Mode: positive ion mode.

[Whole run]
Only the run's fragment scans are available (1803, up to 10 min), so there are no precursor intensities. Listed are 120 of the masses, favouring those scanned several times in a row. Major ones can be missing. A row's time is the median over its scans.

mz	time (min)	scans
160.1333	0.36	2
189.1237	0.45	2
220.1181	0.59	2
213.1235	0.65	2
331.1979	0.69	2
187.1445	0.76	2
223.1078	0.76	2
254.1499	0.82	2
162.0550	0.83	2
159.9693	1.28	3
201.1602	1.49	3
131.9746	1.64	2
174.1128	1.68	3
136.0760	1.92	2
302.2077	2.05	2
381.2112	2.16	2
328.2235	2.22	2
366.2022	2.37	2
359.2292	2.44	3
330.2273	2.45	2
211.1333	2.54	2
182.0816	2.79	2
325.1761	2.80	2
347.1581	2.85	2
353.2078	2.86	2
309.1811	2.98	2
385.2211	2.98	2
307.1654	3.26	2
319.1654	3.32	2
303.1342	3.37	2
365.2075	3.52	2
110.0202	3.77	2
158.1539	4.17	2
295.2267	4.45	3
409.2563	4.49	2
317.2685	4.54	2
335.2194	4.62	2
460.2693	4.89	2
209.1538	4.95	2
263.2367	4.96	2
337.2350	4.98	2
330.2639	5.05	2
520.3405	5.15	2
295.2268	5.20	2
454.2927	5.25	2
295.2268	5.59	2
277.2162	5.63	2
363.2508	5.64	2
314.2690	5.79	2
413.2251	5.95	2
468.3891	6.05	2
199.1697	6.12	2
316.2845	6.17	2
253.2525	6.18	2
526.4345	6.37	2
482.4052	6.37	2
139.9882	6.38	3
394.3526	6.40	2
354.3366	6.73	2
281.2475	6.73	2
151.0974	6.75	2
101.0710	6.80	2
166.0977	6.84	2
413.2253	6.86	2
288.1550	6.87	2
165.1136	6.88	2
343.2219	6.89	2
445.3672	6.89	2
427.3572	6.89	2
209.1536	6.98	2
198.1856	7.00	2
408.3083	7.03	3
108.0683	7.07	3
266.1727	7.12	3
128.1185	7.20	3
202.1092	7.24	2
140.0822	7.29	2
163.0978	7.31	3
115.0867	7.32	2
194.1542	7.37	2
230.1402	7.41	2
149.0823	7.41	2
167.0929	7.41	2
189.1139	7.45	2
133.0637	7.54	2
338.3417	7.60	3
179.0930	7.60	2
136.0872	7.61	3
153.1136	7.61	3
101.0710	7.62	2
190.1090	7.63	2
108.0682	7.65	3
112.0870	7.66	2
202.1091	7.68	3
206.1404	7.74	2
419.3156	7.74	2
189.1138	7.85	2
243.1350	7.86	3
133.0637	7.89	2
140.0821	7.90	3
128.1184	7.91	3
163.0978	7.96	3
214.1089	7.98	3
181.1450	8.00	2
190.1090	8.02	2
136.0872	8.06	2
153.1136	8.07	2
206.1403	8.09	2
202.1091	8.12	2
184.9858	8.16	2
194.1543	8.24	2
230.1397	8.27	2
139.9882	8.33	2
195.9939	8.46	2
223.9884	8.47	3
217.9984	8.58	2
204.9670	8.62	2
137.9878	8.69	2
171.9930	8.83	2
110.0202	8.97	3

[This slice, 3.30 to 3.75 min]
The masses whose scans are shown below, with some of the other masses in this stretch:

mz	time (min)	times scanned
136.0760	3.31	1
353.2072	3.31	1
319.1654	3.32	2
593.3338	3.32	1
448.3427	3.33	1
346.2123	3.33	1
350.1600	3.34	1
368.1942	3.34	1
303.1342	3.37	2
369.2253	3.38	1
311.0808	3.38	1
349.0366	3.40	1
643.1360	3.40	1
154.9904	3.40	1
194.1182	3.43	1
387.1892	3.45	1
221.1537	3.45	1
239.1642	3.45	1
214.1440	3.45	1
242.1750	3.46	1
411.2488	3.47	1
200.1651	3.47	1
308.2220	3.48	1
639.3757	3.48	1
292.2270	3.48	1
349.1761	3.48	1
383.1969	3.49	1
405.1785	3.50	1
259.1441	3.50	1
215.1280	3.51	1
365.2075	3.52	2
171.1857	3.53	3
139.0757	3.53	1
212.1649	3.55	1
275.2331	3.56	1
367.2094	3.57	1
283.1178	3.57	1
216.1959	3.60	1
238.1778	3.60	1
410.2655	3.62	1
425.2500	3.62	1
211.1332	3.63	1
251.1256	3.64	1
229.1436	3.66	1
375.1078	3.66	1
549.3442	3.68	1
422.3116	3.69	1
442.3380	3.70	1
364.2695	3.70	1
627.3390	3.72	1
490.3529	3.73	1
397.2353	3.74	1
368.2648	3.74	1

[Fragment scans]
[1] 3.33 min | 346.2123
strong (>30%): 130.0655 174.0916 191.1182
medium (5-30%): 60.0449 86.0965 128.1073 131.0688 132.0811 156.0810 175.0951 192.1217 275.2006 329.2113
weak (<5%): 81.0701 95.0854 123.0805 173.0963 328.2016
C19H28N3O3+; most likely C19H27N3O3 as [M+H]+. No structure assigned. Class: Carboxylic acids and derivatives.
Peak formulas, by exact mass: 60.0449 C2H6NO+ | 81.0701 C6H9+ | 86.0965 C5H12N+ | 128.1073 C7H14NO+ | 130.0655 C9H8N+ | 132.0811 C9H10N+ | 156.0810 C11H10N+ | 173.0963 C12H13O+ | 174.0916 C11H12NO+ | 191.1182 C11H15N2O+ | 275.2006 C18H27O2+ (loss of CHN3O) | 328.2016 C19H26N3O2+ (loss of H2O)

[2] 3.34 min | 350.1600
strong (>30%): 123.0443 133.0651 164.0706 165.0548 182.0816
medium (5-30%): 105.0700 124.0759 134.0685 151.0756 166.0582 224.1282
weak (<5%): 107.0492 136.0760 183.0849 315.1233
Ion formula C18H24NO6+; adduct and structure open.
Peak formulas, by exact mass: 105.0700 C8H9+ | 123.0443 C7H7O2+ | 133.0651 C9H9O+ | 151.0756 C9H11O2+ | 164.0706 C9H10NO2+ | 165.0548 C9H9O3+ | 182.0816 C9H12NO3+ | 224.1282 C12H18NO3+

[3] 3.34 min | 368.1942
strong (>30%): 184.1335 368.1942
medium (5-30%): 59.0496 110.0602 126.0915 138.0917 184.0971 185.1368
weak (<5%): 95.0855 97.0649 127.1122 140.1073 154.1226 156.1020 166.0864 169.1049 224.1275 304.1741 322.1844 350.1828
Appears at about the same time as scan 1, and together they fit one molecule, C19H27N3O3, as [M+H]+ there and [M+Na]+ here. That would make the ion C19H27N3NaO3+.
Peak formulas, by exact mass: 59.0496 C3H7O+ | 97.0649 C6H9O+ | 110.0602 C6H8NO+ | 126.0915 C7H12NO+ | 127.1122 C8H15O+ | 138.0917 C8H12NO+ | 140.1073 C8H14NO+ | 154.1226 C9H16NO+ | 166.0864 C9H12NO2+ | 184.0971 C9H14NO3+ | 184.1335 C10H18NO2+ | 368.1942 C19H27N3NaO3+ (precursor)

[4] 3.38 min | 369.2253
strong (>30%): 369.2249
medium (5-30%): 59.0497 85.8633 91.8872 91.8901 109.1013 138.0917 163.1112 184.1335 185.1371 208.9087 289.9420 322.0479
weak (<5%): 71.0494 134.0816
Tentative composition C18H34NaO6+. Another ion of the same compound would help confirm this.

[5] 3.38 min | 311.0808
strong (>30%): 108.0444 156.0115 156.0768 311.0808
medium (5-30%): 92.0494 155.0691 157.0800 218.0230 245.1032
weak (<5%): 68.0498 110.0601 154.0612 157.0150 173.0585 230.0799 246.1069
C12H14N4O4S, seen as [M+H]+. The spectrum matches Sulfadimethoxine, COc1cc(NS(=O)(=O)c2ccc(N)cc2)nc(OC)n1 (MSI level 2). Alternative with the same formula: Sulfadoxine (COc1ncnc(NS(=O)(=O)c2ccc(N)cc2)c1OC). (Benzenoids / Benzene and substituted derivatives).
Peak formulas, by exact mass: 92.0494 C6H6N+ | 108.0444 C6H6NO+ | 110.0601 C6H8NO+ | 154.0612 C6H8N3O2+ | 156.0115 C6H6NO2S+ | 156.0768 C6H10N3O2+ | 218.0230 C6H8N3O4S+ (loss of C6H7N) | 245.1032 C12H13N4O2+ (loss of H2O2S) | 311.0808 C12H15N4O4S+ (precursor)

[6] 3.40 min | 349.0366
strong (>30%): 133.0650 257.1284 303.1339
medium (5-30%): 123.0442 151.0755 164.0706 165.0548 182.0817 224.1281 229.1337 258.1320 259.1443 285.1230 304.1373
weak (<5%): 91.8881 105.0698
Elutes with scan 5, and together they fit one molecule, C12H14N4O4S, as [M+H]+ there and [M+K]+ here. That would make the ion C12H14KN4O4S+.

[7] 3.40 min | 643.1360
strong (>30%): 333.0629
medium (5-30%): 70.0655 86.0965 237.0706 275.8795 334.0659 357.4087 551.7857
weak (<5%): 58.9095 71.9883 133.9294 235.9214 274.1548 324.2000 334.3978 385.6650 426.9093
Appears at about the same time as scan 5, and together they fit one molecule, C12H14N4O4S, as [M+H]+ there and [2M+Na]+ here. [2M+Na]+ of C12H14N4O4S, probably Sulfadimethoxine, COc1cc(NS(=O)(=O)c2ccc(N)cc2)nc(OC)n1. Class: Benzene and substituted derivatives. Another ion of the same compound would help confirm this.
Peak formulas, by exact mass: 70.0655 C4H8N+ | 86.0965 C5H12N+ | 274.1548 C15H20N3O2+

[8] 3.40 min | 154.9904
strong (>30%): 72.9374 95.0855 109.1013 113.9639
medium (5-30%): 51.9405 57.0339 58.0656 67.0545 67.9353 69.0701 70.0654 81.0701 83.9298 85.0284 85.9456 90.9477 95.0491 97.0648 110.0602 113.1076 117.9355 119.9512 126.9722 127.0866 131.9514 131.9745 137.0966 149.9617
Reads as iron adduct ion (FeC4H7N2O+).

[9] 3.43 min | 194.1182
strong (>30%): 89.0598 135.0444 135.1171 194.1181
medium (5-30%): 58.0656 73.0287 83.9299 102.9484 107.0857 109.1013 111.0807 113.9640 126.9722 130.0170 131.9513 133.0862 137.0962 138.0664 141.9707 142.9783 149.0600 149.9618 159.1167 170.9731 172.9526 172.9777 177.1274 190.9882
Tentative composition C11H16NO2+. This scan alone may not settle the call.

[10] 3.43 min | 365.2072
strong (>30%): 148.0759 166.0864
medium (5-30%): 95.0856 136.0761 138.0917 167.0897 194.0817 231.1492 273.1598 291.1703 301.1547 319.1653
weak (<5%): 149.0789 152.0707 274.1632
Tentative composition C19H29N2O5+.
Peak formulas, by exact mass: 95.0856 C7H11+ | 136.0761 C8H10NO+ | 138.0917 C8H12NO+ | 148.0759 C9H10NO+ | 166.0864 C9H12NO2+ | 194.0817 C10H12NO3+ | 231.1492 C14H19N2O+ | 273.1598 C16H21N2O2+ (loss of C3H8O3) | 291.1703 C16H23N2O3+ (loss of C3H6O2) | 301.1547 C17H21N2O3+ | 319.1653 C17H23N2O4+ (loss of C2H6O)

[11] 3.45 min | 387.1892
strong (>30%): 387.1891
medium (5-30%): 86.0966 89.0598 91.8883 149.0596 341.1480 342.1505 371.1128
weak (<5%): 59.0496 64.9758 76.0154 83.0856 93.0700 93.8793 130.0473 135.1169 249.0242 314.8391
Tentative composition C19H28N2NaO5+. This scan alone may not settle the call.
Peak formulas, by exact mass: 59.0496 C3H7O+ | 76.0154 C3H3NNa+ | 83.0856 C6H11+ | 86.0966 C5H12N+ | 93.0700 C7H9+ | 130.0473 C3H9NNaO3+ | 135.1169 C10H15+ | 149.0596 C9H9O2+ | 341.1480 C17H22N2NaO4+ (loss of C2H6O) | 387.1891 C19H28N2NaO5+ (precursor)

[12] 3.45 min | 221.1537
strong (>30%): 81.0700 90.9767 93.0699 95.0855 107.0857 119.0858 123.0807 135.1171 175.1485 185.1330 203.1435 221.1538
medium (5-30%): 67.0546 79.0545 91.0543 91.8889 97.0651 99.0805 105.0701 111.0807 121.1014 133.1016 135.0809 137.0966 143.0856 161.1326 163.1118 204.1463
Ion formula C14H21O2+; adduct and structure open.
Peak formulas, by exact mass: 67.0546 C5H7+ | 79.0545 C6H7+ | 81.0700 C6H9+ | 91.0543 C7H7+ | 93.0699 C7H9+ | 95.0855 C7H11+ | 97.0651 C6H9O+ | 99.0805 C6H11O+ | 105.0701 C8H9+ | 107.0857 C8H11+ | 111.0807 C7H11O+ | 119.0858 C9H11+ | 121.1014 C9H13+ | 123.0807 C8H11O+ (loss of C6H10O) | 133.1016 C10H13+ (loss of C4H8O2) | 135.0809 C9H11O+ (loss of C5H10O) | 135.1171 C10H15+ (loss of C4H6O2) | 137.0966 C9H13O+ (loss of C5H8O) | 143.0856 C11H11+ | 161.1326 C12H17+ (loss of C2H4O2) | 163.1118 C11H15O+ (loss of C3H6O) | 175.1485 C13H19+ (loss of CH2O2) | 185.1330 C14H17+ (loss of 2 H2O) | 203.1435 C14H19O+ (loss of H2O) | 221.1538 C14H21O2+ (precursor)

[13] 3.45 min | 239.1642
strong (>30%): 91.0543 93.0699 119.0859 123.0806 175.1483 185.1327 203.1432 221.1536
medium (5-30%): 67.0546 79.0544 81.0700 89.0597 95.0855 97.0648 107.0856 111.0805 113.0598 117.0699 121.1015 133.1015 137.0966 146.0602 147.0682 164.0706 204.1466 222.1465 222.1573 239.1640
Ion formula C14H23O3+; adduct and structure open.
Peak formulas, by exact mass: 67.0546 C5H7+ | 79.0544 C6H7+ | 81.0700 C6H9+ | 91.0543 C7H7+ | 93.0699 C7H9+ | 95.0855 C7H11+ | 97.0648 C6H9O+ | 107.0856 C8H11+ | 111.0805 C7H11O+ | 113.0598 C6H9O2+ | 117.0699 C9H9+ | 119.0859 C9H11+ | 121.1015 C9H13+ | 123.0806 C8H11O+ | 133.1015 C10H13+ | 137.0966 C9H13O+ | 175.1483 C13H19+ (loss of CH2O2 + H2O) | 185.1327 C14H17+ (loss of 3 H2O) | 203.1432 C14H19O+ (loss of 2 H2O) | 221.1536 C14H21O2+ (loss of H2O) | 239.1640 C14H23O3+ (precursor)

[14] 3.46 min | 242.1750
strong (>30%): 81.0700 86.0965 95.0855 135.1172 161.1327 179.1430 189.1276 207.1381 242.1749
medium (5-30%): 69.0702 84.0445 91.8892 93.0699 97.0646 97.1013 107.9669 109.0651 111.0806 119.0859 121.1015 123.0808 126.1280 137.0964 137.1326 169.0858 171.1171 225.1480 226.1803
Ion formula C13H24NO3+; adduct and structure open.
Peak formulas, by exact mass: 69.0702 C5H9+ | 81.0700 C6H9+ | 84.0445 C4H6NO+ | 86.0965 C5H12N+ | 93.0699 C7H9+ | 95.0855 C7H11+ | 97.0646 C6H9O+ | 97.1013 C7H13+ | 109.0651 C7H9O+ | 111.0806 C7H11O+ | 119.0859 C9H11+ | 121.1015 C9H13+ | 123.0808 C8H11O+ | 126.1280 C8H16N+ | 135.1172 C10H15+ | 137.0964 C9H13O+ | 137.1326 C10H17+ | 161.1327 C12H17+ | 169.0858 C9H13O3+ (loss of C4H11N) | 171.1171 C13H15+ | 179.1430 C12H19O+ (loss of CH5NO2) | 189.1276 C13H17O+ (loss of 2 H2O + NH3) | 207.1381 C13H19O2+ (loss of H2O + NH3) | 225.1480 C13H21O3+ (loss of NH3) | 242.1749 C13H24NO3+ (precursor)

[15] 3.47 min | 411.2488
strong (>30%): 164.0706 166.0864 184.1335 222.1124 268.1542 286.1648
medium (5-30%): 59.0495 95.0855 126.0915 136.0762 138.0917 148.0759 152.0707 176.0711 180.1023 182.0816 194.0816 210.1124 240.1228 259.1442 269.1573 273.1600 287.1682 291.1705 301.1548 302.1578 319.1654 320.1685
Tentative composition C21H35N2O6+.
Peak formulas, by exact mass: 59.0495 C3H7O+ | 95.0855 C7H11+ | 126.0915 C7H12NO+ | 136.0762 C8H10NO+ | 138.0917 C8H12NO+ | 148.0759 C9H10NO+ | 152.0707 C8H10NO2+ | 164.0706 C9H10NO2+ | 166.0864 C9H12NO2+ | 176.0711 C10H10NO2+ | 180.1023 C10H14NO2+ | 182.0816 C9H12NO3+ | 184.1335 C10H18NO2+ | 194.0816 C10H12NO3+ | 210.1124 C11H16NO3+ | 222.1124 C12H16NO3+ | 240.1228 C12H18NO4+ | 268.1542 C14H22NO4+ | 286.1648 C14H24NO5+ | 291.1705 C16H23N2O3+

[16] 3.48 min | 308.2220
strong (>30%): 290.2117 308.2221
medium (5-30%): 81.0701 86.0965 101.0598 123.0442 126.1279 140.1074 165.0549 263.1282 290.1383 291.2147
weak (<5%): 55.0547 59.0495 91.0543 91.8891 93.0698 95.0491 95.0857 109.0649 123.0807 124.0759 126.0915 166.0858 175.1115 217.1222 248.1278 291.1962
Ion formula C18H30NO3+; adduct and structure open.
Peak formulas, by exact mass: 55.0547 C4H7+ | 59.0495 C3H7O+ | 81.0701 C6H9+ | 86.0965 C5H12N+ | 91.0543 C7H7+ | 93.0698 C7H9+ | 95.0491 C6H7O+ | 95.0857 C7H11+ | 101.0598 C5H9O2+ | 109.0649 C7H9O+ | 123.0442 C7H7O2+ | 123.0807 C8H11O+ | 124.0759 C7H10NO+ | 126.0915 C7H12NO+ | 126.1279 C8H16N+ | 140.1074 C8H14NO+ | 165.0549 C9H9O3+ | 166.0858 C9H12NO2+ | 175.1115 C12H15O+ | 290.2117 C18H28NO2+ (loss of H2O) | 291.1962 C18H27O3+ (loss of NH3) | 308.2221 C18H30NO3+ (precursor)

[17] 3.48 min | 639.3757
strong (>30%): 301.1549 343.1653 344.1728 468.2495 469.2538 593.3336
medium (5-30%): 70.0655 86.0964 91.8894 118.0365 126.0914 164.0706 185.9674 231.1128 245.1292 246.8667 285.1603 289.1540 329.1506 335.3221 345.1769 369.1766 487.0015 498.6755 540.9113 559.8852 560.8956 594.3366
Tentative composition C35H51N4O7+. Class: Tetrapyrroles and derivatives.
Peak formulas, by exact mass: 70.0655 C4H8N+ | 86.0964 C5H12N+ | 126.0914 C7H12NO+ | 164.0706 C9H10NO2+ | 231.1128 C13H15N2O2+ | 245.1292 C14H17N2O2+ | 285.1603 C17H21N2O2+ | 301.1549 C17H21N2O3+ | 329.1506 C18H21N2O4+ | 343.1653 C19H23N2O4+ | 344.1728 C19H24N2O4+• | 369.1766 C16H25N4O6+ | 468.2495 C26H34N3O5+ | 593.3336 C33H45N4O6+ (loss of C2H6O)

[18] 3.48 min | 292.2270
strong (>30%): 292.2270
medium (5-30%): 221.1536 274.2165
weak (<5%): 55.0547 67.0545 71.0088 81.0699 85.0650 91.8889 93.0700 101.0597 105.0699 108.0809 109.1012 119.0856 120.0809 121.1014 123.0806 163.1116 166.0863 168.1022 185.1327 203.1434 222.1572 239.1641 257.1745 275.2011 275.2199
C18H30NO2+; most likely C18H29NO2 as [M+H]+. No structure assigned.
Peak formulas, by exact mass: 55.0547 C4H7+ | 67.0545 C5H7+ | 81.0699 C6H9+ | 85.0650 C5H9O+ | 93.0700 C7H9+ | 101.0597 C5H9O2+ | 105.0699 C8H9+ | 108.0809 C7H10N+ | 109.1012 C8H13+ | 119.0856 C9H11+ | 120.0809 C8H10N+ | 121.1014 C9H13+ | 123.0806 C8H11O+ | 163.1116 C11H15O+ | 166.0863 C9H12NO2+ | 168.1022 C9H14NO2+ | 203.1434 C14H19O+ (loss of C4H11NO) | 221.1536 C14H21O2+ (loss of C4H9N) | 274.2165 C18H28NO+ (loss of H2O) | 275.2011 C18H27O2+ (loss of NH3) | 292.2270 C18H30NO2+ (precursor)
Possible structures for C18H29NO2 [M+H]+ (probability): 2-dec-9-enyl-1-hydroxy-3,5,6-trimethylpyridin-4-one, C=CCCCCCCCCc1c(C)c(=O)c(C)c(C)n1O, p=6% | 13-iminooctadec-9-en-17-ynoic acid, C#CCCCC(=N)CCC=CCCCCCCCC(=O)O, p=4% | 3-dec-9-enyl-1-hydroxy-2,5,6-trimethylpyridin-4-one, C=CCCCCCCCCc1c(C)n(O)c(C)c(C)c1=O, p=3% | not listed, p=87%

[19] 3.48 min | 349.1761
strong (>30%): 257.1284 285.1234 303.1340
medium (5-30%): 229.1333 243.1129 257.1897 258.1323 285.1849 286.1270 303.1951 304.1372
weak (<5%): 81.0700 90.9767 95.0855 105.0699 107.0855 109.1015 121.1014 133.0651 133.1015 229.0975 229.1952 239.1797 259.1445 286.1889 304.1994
Tentative composition C18H25N2O5+.
Peak formulas, by exact mass: 95.0855 C7H11+ | 109.1015 C8H13+ | 229.1333 C14H17N2O+ | 243.1129 C14H15N2O2+ | 257.1284 C15H17N2O2+ (loss of C3H8O3) | 285.1234 C16H17N2O3+ | 303.1340 C16H19N2O4+ (loss of C2H6O)

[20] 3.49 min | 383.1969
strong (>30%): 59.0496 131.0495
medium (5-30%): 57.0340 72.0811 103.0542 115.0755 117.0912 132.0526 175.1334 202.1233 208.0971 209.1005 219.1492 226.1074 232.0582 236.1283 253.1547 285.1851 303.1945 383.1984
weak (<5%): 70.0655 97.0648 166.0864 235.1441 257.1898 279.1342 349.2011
Tentative composition C22H27N2O4+.
Peak formulas, by exact mass: 57.0340 C3H5O+ | 59.0496 C3H7O+ | 72.0811 C4H10N+ | 103.0542 C8H7+ | 115.0755 C6H11O2+ | 117.0912 C6H13O2+ | 131.0495 C9H7O+ | 166.0864 C9H12NO2+ | 175.1334 C9H19O3+ | 202.1233 C13H16NO+ | 208.0971 C11H14NO3+ | 219.1492 C13H19N2O+ | 226.1074 C11H16NO4+ | 236.1283 C13H18NO3+ | 253.1547 C13H21N2O3+ | 279.1342 C14H19N2O4+ | 285.1851 C19H25O2+ (loss of C3H2N2O2) | 383.1984 C22H27N2O4+ (precursor)

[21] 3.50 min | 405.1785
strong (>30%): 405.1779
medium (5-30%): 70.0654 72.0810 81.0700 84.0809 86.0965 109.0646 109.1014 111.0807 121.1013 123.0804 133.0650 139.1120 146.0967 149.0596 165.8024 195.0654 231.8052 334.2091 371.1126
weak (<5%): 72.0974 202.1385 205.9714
Tentative composition C22H26N2NaO4+. Another ion of the same compound would help confirm this.
Peak formulas, by exact mass: 70.0654 C4H8N+ | 72.0810 C4H10N+ | 81.0700 C6H9+ | 84.0809 C5H10N+ | 86.0965 C5H12N+ | 109.0646 C7H9O+ | 109.1014 C8H13+ | 111.0807 C7H11O+ | 121.1013 C9H13+ | 123.0804 C8H11O+ | 133.0650 C9H9O+ | 139.1120 C9H15O+ | 146.0967 C10H12N+ | 149.0596 C9H9O2+ | 195.0654 C10H11O4+ | 405.1779 C22H26N2NaO4+ (precursor)

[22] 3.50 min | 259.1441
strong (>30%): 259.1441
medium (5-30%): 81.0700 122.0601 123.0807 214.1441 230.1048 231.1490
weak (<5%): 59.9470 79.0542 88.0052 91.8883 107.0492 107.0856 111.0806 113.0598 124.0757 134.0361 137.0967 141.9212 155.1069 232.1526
C15H19N2O2+; most likely C15H18N2O2 as [M+H]+. No structure assigned.
Peak formulas, by exact mass: 79.0542 C6H7+ | 81.0700 C6H9+ | 107.0492 C7H7O+ | 107.0856 C8H11+ | 111.0806 C7H11O+ | 113.0598 C6H9O2+ | 122.0601 C7H8NO+ | 123.0807 C8H11O+ | 124.0757 C7H10NO+ | 134.0361 C8H6O2+• | 137.0967 C9H13O+ | 155.1069 C9H15O2+ | 230.1048 C13H14N2O2+• | 231.1490 C14H19N2O+ (loss of CO) | 259.1441 C15H19N2O2+ (precursor)
Possible structures for C15H18N2O2 [M+H]+ (probability): CCC1=C(C)C(=O)NC1=Cc1[nH]c(C)c(C=O)c1C, p=9% | CCC1=C(C)C(=O)NC1=Cc1[nH]c(C=O)c(C)c1C, p=7% | C=CC1=C(C)C(=CC2=C(C)C(CC)C(=O)N2)NC1=O (in silico), p=5% | C=CC1=C(C)C(=O)NC1=CC1=C(C)C(CC)C(=O)N1 (in silico), p=4% | not listed, p=75%

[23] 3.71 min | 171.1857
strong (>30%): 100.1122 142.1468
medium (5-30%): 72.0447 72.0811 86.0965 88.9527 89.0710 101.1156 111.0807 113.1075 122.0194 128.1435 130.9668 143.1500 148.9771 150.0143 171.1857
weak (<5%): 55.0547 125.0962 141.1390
C10H23N2+; most likely C10H22N2 as [M+H]+. No structure assigned.
Peak formulas, by exact mass: 72.0811 C4H10N+ (loss of C6H13N) | 86.0965 C5H12N+ (loss of C5H11N) | 100.1122 C6H14N+ (loss of C4H9N) | 113.1075 C6H13N2+ (loss of C4H10) | 128.1435 C8H18N+ (loss of C2H5N) | 141.1390 C8H17N2+ (loss of C2H6) | 171.1857 C10H23N2+ (precursor)
Possible structures for C10H22N2 [M+H]+ (probability): N,N,N',N'-tetraethylethene-1,2-diamine, CCN(C=CN(CC)CC)CC, p=15% | not listed, p=85%

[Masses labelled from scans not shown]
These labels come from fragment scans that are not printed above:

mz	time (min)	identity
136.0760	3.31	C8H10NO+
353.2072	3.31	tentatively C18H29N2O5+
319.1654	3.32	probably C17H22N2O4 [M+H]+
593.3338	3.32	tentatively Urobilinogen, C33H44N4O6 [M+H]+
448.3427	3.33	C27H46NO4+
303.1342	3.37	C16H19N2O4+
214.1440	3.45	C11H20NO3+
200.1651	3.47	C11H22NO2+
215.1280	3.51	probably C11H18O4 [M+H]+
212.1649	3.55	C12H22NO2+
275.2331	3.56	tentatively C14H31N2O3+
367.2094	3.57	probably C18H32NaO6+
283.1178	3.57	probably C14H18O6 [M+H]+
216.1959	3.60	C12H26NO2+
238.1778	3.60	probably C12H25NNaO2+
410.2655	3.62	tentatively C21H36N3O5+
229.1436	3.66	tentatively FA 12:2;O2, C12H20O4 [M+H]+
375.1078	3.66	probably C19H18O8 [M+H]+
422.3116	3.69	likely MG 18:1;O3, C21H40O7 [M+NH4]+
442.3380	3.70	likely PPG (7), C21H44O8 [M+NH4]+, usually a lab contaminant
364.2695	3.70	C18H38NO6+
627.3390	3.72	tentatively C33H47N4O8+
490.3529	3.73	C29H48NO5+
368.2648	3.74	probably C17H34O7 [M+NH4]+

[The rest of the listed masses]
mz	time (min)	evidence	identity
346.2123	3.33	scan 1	probably C19H27N3O3 [M+H]+
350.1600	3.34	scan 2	C18H24NO6+
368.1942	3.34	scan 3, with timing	probably [M+Na]+ of the molecule that gives 346.2123 (C19H27N3O3)
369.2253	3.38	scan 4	tentatively C18H34NaO6+
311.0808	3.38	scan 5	putatively Sulfadimethoxine or an isomer, C12H14N4O4S [M+H]+, often an added standard
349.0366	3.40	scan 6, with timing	probably [M+K]+ of the molecule that gives 311.0808 (putatively Sulfadimethoxine or an isomer), often an added standard
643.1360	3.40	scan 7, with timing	probably [2M+Na]+ of the molecule that gives 311.0808 (putatively Sulfadimethoxine or an isomer), often an added standard
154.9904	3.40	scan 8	probably an iron adduct ion
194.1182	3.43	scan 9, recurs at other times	tentatively C11H16NO2+ (perhaps background, or a peak's tail)
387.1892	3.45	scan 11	tentatively C19H28N2NaO5+
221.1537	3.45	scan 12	C14H21O2+
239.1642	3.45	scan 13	C14H23O3+
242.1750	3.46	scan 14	C13H24NO3+
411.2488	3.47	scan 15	tentatively C21H35N2O6+
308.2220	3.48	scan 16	C18H30NO3+
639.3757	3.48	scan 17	tentatively C35H51N4O7+
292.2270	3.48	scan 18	probably C18H29NO2 [M+H]+
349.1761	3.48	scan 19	tentatively C18H25N2O5+
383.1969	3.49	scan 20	tentatively C22H27N2O4+
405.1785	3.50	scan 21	tentatively C22H26N2NaO4+
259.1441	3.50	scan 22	probably C15H18N2O2 [M+H]+
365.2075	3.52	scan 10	tentatively C19H29N2O5+
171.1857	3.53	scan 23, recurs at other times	probably C10H22N2 [M+H]+ (perhaps background, or a peak's tail)
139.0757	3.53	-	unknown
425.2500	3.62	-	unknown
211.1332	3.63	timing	probably [M+H-H2O]+ of the molecule that gives 229.1436 (tentatively FA 12:2;O2)
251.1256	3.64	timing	probably [M+Na]+ of the molecule that gives 229.1436 (tentatively FA 12:2;O2)
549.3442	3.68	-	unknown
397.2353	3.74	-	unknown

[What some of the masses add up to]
- At 3.33 min, 2 masses probably come from one molecule, C19H27N3O3: 346.2123 [M+H]+ and 368.1942 [M+Na]+.
- At 3.38 min, 3 masses probably come from one molecule, putatively Sulfadimethoxine or an isomer (C12H14N4O4S), often an added standard: 311.0808 [M+H]+, 349.0366 [M+K]+ and 643.1360 [2M+Na]+.
- At 3.66 min, 3 masses probably come from one molecule, tentatively FA 12:2;O2 (C12H20O4): 229.1436 [M+H]+, 251.1256 [M+Na]+ and 211.1332 [M+H-H2O]+.